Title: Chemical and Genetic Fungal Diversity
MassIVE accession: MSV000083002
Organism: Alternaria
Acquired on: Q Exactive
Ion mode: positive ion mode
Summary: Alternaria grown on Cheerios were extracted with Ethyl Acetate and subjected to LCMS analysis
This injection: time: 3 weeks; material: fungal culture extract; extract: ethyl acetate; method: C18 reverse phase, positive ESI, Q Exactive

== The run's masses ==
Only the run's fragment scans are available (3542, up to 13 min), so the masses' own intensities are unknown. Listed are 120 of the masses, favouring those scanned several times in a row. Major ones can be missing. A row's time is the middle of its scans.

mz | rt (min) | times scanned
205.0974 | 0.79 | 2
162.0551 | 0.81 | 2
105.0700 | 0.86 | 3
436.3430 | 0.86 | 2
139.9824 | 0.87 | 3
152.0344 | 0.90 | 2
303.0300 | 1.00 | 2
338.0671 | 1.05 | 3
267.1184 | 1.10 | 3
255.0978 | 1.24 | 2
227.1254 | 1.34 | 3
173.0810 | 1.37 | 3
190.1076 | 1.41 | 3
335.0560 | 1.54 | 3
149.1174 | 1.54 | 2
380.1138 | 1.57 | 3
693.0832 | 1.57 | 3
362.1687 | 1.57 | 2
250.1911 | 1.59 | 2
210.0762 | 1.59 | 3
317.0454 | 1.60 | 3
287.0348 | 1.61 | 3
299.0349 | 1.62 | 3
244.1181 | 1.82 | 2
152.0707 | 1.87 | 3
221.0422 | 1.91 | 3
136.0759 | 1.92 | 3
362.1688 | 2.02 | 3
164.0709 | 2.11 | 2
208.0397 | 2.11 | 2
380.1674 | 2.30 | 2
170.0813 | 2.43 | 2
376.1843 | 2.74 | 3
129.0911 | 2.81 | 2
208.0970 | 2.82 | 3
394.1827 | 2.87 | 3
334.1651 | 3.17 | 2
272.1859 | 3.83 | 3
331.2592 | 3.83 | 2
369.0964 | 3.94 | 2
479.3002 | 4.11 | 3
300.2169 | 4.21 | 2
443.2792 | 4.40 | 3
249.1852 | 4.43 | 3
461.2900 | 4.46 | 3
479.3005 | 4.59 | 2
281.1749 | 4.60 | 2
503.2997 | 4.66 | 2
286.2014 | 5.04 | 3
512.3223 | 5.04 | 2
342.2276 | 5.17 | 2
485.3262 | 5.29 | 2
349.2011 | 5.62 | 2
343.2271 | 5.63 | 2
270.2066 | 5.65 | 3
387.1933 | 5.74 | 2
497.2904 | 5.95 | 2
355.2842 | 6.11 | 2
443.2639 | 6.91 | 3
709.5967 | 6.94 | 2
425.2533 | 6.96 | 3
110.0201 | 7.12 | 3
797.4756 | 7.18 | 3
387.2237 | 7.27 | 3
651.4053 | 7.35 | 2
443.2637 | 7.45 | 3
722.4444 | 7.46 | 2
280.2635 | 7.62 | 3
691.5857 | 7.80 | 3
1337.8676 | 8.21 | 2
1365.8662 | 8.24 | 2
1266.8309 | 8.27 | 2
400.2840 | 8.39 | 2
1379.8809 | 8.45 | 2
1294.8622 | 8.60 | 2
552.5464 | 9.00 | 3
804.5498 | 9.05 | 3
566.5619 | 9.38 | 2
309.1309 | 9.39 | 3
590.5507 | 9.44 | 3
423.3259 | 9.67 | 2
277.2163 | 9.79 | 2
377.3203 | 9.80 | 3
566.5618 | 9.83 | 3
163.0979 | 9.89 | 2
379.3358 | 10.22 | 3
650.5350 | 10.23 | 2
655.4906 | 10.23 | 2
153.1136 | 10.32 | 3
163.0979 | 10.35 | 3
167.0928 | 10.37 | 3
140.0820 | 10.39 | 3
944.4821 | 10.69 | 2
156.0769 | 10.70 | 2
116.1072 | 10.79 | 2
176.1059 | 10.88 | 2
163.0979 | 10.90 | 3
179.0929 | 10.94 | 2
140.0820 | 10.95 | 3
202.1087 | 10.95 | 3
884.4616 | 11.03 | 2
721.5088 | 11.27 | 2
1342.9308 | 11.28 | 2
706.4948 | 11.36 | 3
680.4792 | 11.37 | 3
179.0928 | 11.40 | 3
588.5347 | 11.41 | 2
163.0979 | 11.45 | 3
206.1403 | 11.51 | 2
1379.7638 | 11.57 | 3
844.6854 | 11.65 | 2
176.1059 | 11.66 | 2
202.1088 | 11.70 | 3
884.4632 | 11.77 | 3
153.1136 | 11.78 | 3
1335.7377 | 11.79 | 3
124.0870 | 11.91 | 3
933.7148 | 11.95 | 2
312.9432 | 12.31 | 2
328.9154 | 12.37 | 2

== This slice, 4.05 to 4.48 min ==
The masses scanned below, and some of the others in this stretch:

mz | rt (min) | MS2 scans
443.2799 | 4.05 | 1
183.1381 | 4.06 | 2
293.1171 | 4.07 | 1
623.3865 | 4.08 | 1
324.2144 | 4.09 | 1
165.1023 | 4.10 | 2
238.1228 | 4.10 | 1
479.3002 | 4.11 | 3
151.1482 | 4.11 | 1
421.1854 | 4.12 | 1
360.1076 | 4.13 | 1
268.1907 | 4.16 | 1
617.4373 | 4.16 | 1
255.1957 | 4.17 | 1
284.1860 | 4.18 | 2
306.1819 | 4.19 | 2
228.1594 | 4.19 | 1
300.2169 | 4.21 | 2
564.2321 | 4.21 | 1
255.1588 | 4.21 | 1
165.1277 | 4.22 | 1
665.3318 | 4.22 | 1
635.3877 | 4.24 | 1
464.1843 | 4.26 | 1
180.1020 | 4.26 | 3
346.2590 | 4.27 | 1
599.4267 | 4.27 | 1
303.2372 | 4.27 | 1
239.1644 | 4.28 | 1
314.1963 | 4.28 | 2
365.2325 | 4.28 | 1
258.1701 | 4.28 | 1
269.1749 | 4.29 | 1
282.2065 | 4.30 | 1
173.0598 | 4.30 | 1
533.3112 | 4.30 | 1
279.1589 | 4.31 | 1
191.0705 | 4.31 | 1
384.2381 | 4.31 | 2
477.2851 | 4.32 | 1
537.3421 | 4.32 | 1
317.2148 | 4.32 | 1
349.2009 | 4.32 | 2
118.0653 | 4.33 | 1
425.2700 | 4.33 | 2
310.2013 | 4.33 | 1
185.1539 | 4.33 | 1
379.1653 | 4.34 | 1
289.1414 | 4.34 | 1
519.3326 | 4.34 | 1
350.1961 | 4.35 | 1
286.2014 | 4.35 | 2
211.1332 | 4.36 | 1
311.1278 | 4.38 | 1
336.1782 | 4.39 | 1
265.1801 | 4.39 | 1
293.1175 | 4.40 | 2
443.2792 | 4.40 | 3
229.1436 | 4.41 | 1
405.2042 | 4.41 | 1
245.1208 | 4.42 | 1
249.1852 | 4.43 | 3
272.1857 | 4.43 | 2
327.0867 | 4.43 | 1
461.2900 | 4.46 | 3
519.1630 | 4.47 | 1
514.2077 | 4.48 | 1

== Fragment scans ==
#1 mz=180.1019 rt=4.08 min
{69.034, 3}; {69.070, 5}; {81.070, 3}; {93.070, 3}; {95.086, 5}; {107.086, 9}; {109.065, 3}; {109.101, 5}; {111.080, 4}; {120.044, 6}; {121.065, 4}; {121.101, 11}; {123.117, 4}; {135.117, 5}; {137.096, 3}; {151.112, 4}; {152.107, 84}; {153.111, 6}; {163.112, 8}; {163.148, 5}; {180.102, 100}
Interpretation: Mass differences fit CO to 152.107. Fragments: 152.107 C9H14NO+, 120.044 C7H6NO+, 107.086 C8H11+, 95.086 C7H11+. Ion C10H14NO2+, likely [M+H]+ of C10H13NO2; structure open. Confidence 0.90.
Possible structures for C10H13NO2 [M+H]+ (probability): 47% fusaric acid, CCCCc1ccc(C(=O)O)nc1; 53% something else

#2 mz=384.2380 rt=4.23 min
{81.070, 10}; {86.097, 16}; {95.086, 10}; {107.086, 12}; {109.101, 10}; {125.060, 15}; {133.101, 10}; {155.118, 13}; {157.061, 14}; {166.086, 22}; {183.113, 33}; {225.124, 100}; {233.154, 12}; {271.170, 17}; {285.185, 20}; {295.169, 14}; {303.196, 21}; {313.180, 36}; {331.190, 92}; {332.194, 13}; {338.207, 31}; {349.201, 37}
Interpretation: Mass differences fit H2O + NH3 to 349.201. Fragments: 349.201 C20H29O5+, 331.190 C20H27O4+, 313.180 C20H25O3+, 166.086 C9H12NO2+. Ion formula C20H34NO6+; adduct and structure open. Confidence 0.95.

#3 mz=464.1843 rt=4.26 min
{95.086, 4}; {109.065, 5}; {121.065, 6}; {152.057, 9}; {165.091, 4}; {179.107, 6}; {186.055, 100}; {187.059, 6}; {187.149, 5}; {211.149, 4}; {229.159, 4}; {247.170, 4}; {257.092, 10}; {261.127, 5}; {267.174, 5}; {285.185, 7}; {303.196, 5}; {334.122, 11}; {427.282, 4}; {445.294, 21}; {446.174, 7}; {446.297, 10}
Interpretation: By mass alone: 121.065 C8H9O+. Ranked ion formulas (unconfirmed): C22H30N3O6S+ 0.22.

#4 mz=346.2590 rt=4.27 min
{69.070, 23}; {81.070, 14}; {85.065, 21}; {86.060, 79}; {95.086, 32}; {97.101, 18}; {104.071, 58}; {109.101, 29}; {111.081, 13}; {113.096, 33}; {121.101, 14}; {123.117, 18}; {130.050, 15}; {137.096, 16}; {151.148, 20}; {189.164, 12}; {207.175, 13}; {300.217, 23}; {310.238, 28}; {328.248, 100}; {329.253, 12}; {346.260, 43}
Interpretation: Assigned product ions: 328.248 C18H34NO4+, 113.096 C7H13O+, 104.071 C4H10NO2+, 86.060 C4H8NO+. Ion C18H36NO5+, likely [M+H]+ of C18H35NO5; structure open. Confidence 0.95.

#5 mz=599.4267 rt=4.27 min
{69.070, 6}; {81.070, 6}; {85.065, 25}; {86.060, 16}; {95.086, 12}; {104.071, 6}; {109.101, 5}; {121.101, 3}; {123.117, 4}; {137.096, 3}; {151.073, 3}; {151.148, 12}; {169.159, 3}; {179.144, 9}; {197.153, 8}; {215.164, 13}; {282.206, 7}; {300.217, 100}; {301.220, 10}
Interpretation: Peaks explained: 300.217 C16H30NO4+, 215.164 C12H23O3+, 151.148 C11H19+, 95.086 C7H11+, 86.060 C4H8NO+, 85.065 C5H9O+. Tentative composition C32H59N2O8+. Confidence 0.51.

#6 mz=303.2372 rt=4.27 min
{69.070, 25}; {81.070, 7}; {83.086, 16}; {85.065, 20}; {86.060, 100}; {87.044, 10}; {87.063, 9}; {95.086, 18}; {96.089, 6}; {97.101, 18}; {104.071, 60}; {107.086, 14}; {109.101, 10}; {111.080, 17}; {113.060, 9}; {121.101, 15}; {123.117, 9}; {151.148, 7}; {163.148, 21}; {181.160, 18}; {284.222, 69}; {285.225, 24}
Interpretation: By mass alone: 104.071 C4H10NO2+, 95.086 C7H11+, 86.060 C4H8NO+, 85.065 C5H9O+, 69.070 C5H9+.

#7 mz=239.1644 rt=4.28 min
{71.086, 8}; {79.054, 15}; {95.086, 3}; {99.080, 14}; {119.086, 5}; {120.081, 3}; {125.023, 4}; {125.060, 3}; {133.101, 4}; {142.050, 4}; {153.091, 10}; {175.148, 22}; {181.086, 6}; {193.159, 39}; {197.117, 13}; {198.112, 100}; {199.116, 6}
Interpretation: Mass differences fit C3H6 to 197.117, CH2O2 to 193.159, CH2O2 + H2O to 175.148. Assigned ions: 193.159 C13H21O+, 175.148 C13H19+. Tentative composition C14H23O3+. Confidence 0.81.

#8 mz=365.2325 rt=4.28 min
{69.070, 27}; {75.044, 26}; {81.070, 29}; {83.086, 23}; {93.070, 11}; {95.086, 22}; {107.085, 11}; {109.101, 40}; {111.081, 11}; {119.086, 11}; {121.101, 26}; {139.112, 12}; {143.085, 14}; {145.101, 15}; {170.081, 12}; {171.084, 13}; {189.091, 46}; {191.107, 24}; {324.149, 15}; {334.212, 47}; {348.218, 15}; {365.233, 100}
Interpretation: Fragment formulas: 189.091 C12H13O2+, 109.101 C8H13+. Ion C21H33O5+, likely [M+H]+ of C21H32O5; structure open. Confidence 0.80.

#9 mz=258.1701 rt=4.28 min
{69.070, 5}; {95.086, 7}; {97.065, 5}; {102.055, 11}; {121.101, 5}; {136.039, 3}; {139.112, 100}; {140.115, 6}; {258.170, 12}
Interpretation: Ion formula C13H24NO4+; adduct and structure open. Confidence 0.99.

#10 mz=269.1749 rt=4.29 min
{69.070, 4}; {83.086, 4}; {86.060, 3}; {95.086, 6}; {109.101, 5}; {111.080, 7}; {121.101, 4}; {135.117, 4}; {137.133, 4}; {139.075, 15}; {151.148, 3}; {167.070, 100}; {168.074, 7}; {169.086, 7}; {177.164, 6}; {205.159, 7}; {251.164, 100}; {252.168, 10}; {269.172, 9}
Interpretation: Fragment formulas: 251.164 C15H23O3+, 167.070 C9H11O3+, 139.075 C8H11O2+. Ion C15H25O4+, likely [M+H]+ of C15H24O4; structure open. Confidence 0.99.

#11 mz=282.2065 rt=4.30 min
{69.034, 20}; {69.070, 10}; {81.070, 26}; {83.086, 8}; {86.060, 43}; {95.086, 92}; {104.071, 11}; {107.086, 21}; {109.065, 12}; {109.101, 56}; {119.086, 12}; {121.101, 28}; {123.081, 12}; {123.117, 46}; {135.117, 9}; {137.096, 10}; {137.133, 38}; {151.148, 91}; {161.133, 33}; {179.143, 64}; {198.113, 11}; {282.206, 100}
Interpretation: Assigned ions: 179.143 C12H19O+, 151.148 C11H19+, 95.086 C7H11+. Ion formula C16H28NO3+; adduct and structure open. Confidence 0.99.

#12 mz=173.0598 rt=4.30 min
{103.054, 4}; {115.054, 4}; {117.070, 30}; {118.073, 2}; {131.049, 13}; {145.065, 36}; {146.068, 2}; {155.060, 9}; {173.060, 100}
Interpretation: Assigned product ions: 145.065 C10H9O+, 117.070 C9H9+. Ion formula C11H9O2+; adduct and structure open. Confidence 1.00.

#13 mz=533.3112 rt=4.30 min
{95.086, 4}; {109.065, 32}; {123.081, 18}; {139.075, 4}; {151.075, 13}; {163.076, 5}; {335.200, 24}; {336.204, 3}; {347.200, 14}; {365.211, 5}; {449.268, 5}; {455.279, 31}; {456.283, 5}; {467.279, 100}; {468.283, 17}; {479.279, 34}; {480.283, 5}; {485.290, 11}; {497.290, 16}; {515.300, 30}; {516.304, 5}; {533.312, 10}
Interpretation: Mass differences fit H2O to 515.300, 2 H2O to 497.290, 3 H2O to 479.279. Assigned ions: 515.300 C30H43O7+, 479.279 C30H39O5+, 467.279 C29H39O5+, 455.279 C28H39O5+, 123.081 C8H11O+, 109.065 C7H9O+. Ion C30H45O8+, likely [M+H]+ of C30H44O8; structure open. Confidence 0.83.

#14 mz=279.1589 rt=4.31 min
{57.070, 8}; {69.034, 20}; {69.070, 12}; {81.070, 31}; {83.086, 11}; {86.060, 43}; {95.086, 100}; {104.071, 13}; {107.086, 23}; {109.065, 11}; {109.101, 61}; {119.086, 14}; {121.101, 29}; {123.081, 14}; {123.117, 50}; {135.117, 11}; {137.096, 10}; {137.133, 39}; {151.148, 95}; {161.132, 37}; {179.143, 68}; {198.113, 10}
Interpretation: Fragments: 179.143 C12H19O+, 151.148 C11H19+, 109.101 C8H13+, 95.086 C7H11+. Ion formula C16H23O4+; adduct and structure open. Confidence 0.95.

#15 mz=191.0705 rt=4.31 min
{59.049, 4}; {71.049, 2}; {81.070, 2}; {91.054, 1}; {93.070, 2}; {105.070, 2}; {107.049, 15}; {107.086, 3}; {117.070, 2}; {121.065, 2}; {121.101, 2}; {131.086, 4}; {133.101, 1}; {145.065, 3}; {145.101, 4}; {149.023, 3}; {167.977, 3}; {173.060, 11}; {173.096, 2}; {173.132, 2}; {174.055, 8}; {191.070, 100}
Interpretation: Peaks explained: 173.060 C11H9O2+, 107.049 C7H7O+. Ion formula C11H11O3+; adduct and structure open. Confidence 0.93.

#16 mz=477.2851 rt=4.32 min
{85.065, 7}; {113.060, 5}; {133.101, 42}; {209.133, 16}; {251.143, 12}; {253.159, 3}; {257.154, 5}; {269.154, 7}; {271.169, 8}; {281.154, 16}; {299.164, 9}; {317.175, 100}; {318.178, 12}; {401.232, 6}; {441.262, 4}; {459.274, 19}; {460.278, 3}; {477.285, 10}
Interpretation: Peaks explained: 459.274 C27H39O6+, 317.175 C19H25O4+, 299.164 C19H23O3+, 251.143 C18H19O+, 209.133 C16H17+, 133.101 C10H13+. Ion formula C27H41O7+; adduct and structure open. Confidence 0.95.

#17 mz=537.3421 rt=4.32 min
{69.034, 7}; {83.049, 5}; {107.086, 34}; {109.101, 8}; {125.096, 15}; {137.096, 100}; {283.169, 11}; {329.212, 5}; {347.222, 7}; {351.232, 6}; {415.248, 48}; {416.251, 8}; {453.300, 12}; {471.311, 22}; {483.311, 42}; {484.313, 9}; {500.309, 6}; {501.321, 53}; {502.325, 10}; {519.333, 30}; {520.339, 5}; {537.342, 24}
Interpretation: Assigned ions: 519.333 C30H47O7+, 501.321 C30H45O6+, 483.311 C30H43O5+, 471.311 C29H43O5+, 137.096 C9H13O+, 107.086 C8H11+. Ion C30H49O8+, likely [M+H]+ of C30H48O8; structure open. Confidence 0.91.

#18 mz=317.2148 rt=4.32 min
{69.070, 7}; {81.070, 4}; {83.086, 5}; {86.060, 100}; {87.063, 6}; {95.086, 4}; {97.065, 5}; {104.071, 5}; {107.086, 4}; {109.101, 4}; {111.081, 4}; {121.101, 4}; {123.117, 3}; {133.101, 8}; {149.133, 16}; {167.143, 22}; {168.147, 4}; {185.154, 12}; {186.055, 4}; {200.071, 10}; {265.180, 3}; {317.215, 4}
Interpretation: By mass alone: 167.143 C11H19O+, 104.071 C4H10NO2+, 86.060 C4H8NO+, 69.070 C5H9+.

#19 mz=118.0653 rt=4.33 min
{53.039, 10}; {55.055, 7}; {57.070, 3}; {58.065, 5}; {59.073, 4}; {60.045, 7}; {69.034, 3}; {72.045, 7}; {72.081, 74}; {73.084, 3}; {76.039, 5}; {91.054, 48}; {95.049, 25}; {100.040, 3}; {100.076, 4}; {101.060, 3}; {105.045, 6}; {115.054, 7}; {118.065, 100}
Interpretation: Mass differences fit HCN to 91.054. Assigned product ions: 91.054 C7H7+, 53.039 C4H5+. Tentative composition C8H8N+.

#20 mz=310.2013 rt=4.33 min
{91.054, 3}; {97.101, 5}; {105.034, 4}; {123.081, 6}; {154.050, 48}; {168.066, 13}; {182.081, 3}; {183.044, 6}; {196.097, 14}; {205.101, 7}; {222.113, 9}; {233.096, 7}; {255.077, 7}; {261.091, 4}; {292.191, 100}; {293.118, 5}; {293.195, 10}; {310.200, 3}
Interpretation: Fragments: 292.191 C17H26NO3+, 222.113 C12H16NO3+, 196.097 C10H14NO3+, 168.066 C8H10NO3+, 154.050 C7H8NO3+, 123.081 C8H11O+. Ion C17H28NO4+, likely [M+H]+ of C17H27NO4; structure open. Confidence 0.96.
Possible structures for C17H27NO4 [M+H]+ (probability): 49% COn1ccc(O)c(C2C(C)CC(C)CC(C)(O)C2C)c1=O; 3% CCC1C(c2c(O)ccn(O)c2=O)C(C)CC(C)CC1(C)O (in silico); 48% something else

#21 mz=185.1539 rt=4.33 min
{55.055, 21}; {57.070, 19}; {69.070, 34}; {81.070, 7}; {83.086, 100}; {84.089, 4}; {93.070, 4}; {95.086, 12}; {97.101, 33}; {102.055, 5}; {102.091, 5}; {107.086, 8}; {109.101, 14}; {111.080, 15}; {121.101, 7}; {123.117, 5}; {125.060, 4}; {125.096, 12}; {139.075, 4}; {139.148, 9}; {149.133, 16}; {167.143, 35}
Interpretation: Assigned ions: 167.143 C11H19O+, 83.086 C6H11+, 69.070 C5H9+. Ion C11H21O2+, likely [M+H]+ of C11H20O2; structure open. Confidence 0.82.

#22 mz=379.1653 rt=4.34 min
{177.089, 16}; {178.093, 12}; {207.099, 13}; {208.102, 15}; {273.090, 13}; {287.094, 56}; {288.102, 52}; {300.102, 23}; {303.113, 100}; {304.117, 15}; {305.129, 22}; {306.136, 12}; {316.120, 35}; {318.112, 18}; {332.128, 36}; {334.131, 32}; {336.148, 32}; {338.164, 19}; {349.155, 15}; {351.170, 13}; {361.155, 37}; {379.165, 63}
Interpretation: Mass differences fit H2O to 361.155, CO to 351.170, CH2O to 349.155, C3H9NO2 to 288.102. Assigned ions: 361.155 C22H21N2O3+, 303.113 C19H15N2O2+, 288.102 C19H14NO2+. Ion C22H23N2O4+, likely [M+H]+ of C22H22N2O4; structure open. Confidence 0.76.

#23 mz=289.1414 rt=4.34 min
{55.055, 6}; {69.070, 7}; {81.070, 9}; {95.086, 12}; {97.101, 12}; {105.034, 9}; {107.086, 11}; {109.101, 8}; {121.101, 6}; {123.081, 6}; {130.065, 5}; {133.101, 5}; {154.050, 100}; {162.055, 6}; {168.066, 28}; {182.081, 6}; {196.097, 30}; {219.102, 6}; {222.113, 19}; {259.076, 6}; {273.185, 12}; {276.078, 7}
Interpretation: Tentative composition C15H22NaO4+. Another ion of the same compound would help confirm this. Much of the strong signal is not assigned to this ion.

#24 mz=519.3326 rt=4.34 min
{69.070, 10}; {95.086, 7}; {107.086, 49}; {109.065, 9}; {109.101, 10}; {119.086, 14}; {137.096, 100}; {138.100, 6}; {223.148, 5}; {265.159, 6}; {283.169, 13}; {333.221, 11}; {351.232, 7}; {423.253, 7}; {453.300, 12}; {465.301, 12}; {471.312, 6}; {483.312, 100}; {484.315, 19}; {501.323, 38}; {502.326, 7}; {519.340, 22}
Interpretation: Appears at about the same time as scan 17, and the two masses fit one molecule, C30H48O8, as [M+H]+ there and [M+H-H2O]+ here. That would make the ion C30H47O7+.

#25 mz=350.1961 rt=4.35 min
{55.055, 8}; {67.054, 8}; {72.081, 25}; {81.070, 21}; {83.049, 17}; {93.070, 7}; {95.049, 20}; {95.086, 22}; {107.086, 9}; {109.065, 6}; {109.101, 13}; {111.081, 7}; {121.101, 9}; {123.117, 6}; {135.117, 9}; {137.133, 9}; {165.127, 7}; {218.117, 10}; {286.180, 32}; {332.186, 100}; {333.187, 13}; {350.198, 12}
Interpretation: Assigned ions: 332.186 C19H26NO4+, 286.180 C18H24NO2+, 95.086 C7H11+, 72.081 C4H10N+. Ion C19H28NO5+, likely [M+H]+ of C19H27NO5; structure open. Confidence 0.84.

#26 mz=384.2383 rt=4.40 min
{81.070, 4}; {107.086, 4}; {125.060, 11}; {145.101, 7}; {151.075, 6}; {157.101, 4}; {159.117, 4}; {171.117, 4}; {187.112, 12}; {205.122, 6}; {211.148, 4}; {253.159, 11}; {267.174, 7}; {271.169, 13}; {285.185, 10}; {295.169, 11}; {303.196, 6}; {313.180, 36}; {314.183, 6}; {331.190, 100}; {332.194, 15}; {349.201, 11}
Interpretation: Fragments: 331.190 C20H27O4+, 313.180 C20H25O3+, 271.169 C18H23O2+, 187.112 C13H15O+. Ion C20H34NO6+, likely [M+NH4]+ of C20H30O6; structure open. Confidence 0.99.

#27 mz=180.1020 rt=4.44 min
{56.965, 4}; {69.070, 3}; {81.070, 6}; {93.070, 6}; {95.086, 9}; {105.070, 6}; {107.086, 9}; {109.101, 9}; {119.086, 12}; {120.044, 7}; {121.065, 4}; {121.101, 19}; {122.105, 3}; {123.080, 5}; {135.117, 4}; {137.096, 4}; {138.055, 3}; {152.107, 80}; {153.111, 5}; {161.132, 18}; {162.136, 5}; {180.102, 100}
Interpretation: Peaks explained: 152.107 C9H14NO+, 120.044 C7H6NO+, 119.086 C9H11+, 109.101 C8H13+, 107.086 C8H11+, 95.086 C7H11+. Ion C10H14NO2+, likely [M+H]+ of C10H13NO2; structure open. Confidence 0.90.
Possible structures for C10H13NO2 [M+H]+ (probability): 48% fusaric acid, CCCCc1ccc(C(=O)O)nc1; 52% something else

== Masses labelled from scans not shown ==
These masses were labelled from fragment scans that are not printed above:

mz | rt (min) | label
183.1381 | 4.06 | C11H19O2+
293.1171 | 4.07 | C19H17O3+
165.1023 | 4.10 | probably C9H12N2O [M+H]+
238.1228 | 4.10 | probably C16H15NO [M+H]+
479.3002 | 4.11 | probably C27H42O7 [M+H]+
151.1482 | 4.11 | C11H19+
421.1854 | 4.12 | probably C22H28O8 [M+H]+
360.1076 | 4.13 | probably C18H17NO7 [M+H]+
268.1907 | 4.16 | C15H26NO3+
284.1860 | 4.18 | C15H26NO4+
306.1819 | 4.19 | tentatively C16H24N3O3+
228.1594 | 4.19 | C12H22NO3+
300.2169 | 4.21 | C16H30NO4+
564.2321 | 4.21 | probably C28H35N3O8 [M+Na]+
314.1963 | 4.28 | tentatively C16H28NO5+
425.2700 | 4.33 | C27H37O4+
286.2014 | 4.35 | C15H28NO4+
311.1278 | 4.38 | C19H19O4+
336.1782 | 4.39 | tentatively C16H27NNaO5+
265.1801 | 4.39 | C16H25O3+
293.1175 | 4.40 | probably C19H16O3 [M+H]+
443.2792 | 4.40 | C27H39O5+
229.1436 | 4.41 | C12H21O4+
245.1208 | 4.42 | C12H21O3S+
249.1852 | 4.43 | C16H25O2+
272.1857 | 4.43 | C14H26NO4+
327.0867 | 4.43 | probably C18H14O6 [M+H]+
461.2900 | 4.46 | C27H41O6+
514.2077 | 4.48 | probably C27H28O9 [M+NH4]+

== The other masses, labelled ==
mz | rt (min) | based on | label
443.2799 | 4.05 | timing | probably [M+H-2H2O]+ of the molecule that gives 479.3002 (C27H42O7)
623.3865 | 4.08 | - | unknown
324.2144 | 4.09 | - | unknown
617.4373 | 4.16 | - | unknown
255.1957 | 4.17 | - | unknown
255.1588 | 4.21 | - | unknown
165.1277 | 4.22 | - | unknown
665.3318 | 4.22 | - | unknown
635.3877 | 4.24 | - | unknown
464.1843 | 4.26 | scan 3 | unknown
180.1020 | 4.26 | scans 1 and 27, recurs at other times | probably C10H13NO2 [M+H]+ (perhaps background, or a peak's tail)
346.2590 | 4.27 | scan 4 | probably C18H35NO5 [M+H]+
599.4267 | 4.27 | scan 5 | tentatively C32H59N2O8+
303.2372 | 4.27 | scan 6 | unknown
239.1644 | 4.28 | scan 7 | tentatively C14H23O3+
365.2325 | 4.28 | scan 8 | probably C21H32O5 [M+H]+
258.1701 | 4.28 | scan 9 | C13H24NO4+
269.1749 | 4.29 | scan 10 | probably C15H24O4 [M+H]+
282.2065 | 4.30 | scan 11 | C16H28NO3+
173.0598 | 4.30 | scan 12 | C11H9O2+
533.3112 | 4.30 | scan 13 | probably C30H44O8 [M+H]+
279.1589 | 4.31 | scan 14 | C16H23O4+
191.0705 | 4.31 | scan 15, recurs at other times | C11H11O3+ (perhaps background, or a peak's tail)
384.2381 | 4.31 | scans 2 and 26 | probably C20H30O6 [M+NH4]+
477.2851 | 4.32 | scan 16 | C27H41O7+
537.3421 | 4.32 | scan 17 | probably C30H48O8 [M+H]+
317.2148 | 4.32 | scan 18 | unknown
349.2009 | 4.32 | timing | probably [M+H-H2O]+ of the molecule that gives 384.2381 (C20H30O6)
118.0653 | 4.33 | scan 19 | tentatively C8H8N+
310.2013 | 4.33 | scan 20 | probably C17H27NO4 [M+H]+
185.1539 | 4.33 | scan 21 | probably C11H20O2 [M+H]+
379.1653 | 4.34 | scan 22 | probably C22H22N2O4 [M+H]+
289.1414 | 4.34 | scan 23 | tentatively C15H22NaO4+ (the spectrum may be mixed)
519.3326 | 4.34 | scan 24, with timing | probably [M+H-H2O]+ of the molecule that gives 537.3421 (C30H48O8)
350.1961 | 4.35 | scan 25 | probably C19H27NO5 [M+H]+
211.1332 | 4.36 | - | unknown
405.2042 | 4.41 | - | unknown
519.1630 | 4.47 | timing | probably [M+Na]+ of the molecule that gives 514.2077 (C27H28O9)

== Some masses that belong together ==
- At 4.11 min, 2 masses probably come from one molecule, C27H42O7: 479.3002 [M+H]+ and 443.2799 [M+H-2H2O]+.
- At 4.31 min, 2 masses probably come from one molecule, C20H30O6: 384.2381 [M+NH4]+ and 349.2009 [M+H-H2O]+.
- At 4.32 min, 2 masses probably come from one molecule, C30H48O8: 537.3421 [M+H]+ and 519.3326 [M+H-H2O]+.
- At 4.48 min, 2 masses probably come from one molecule, C27H28O9: 514.2077 [M+NH4]+ and 519.1630 [M+Na]+.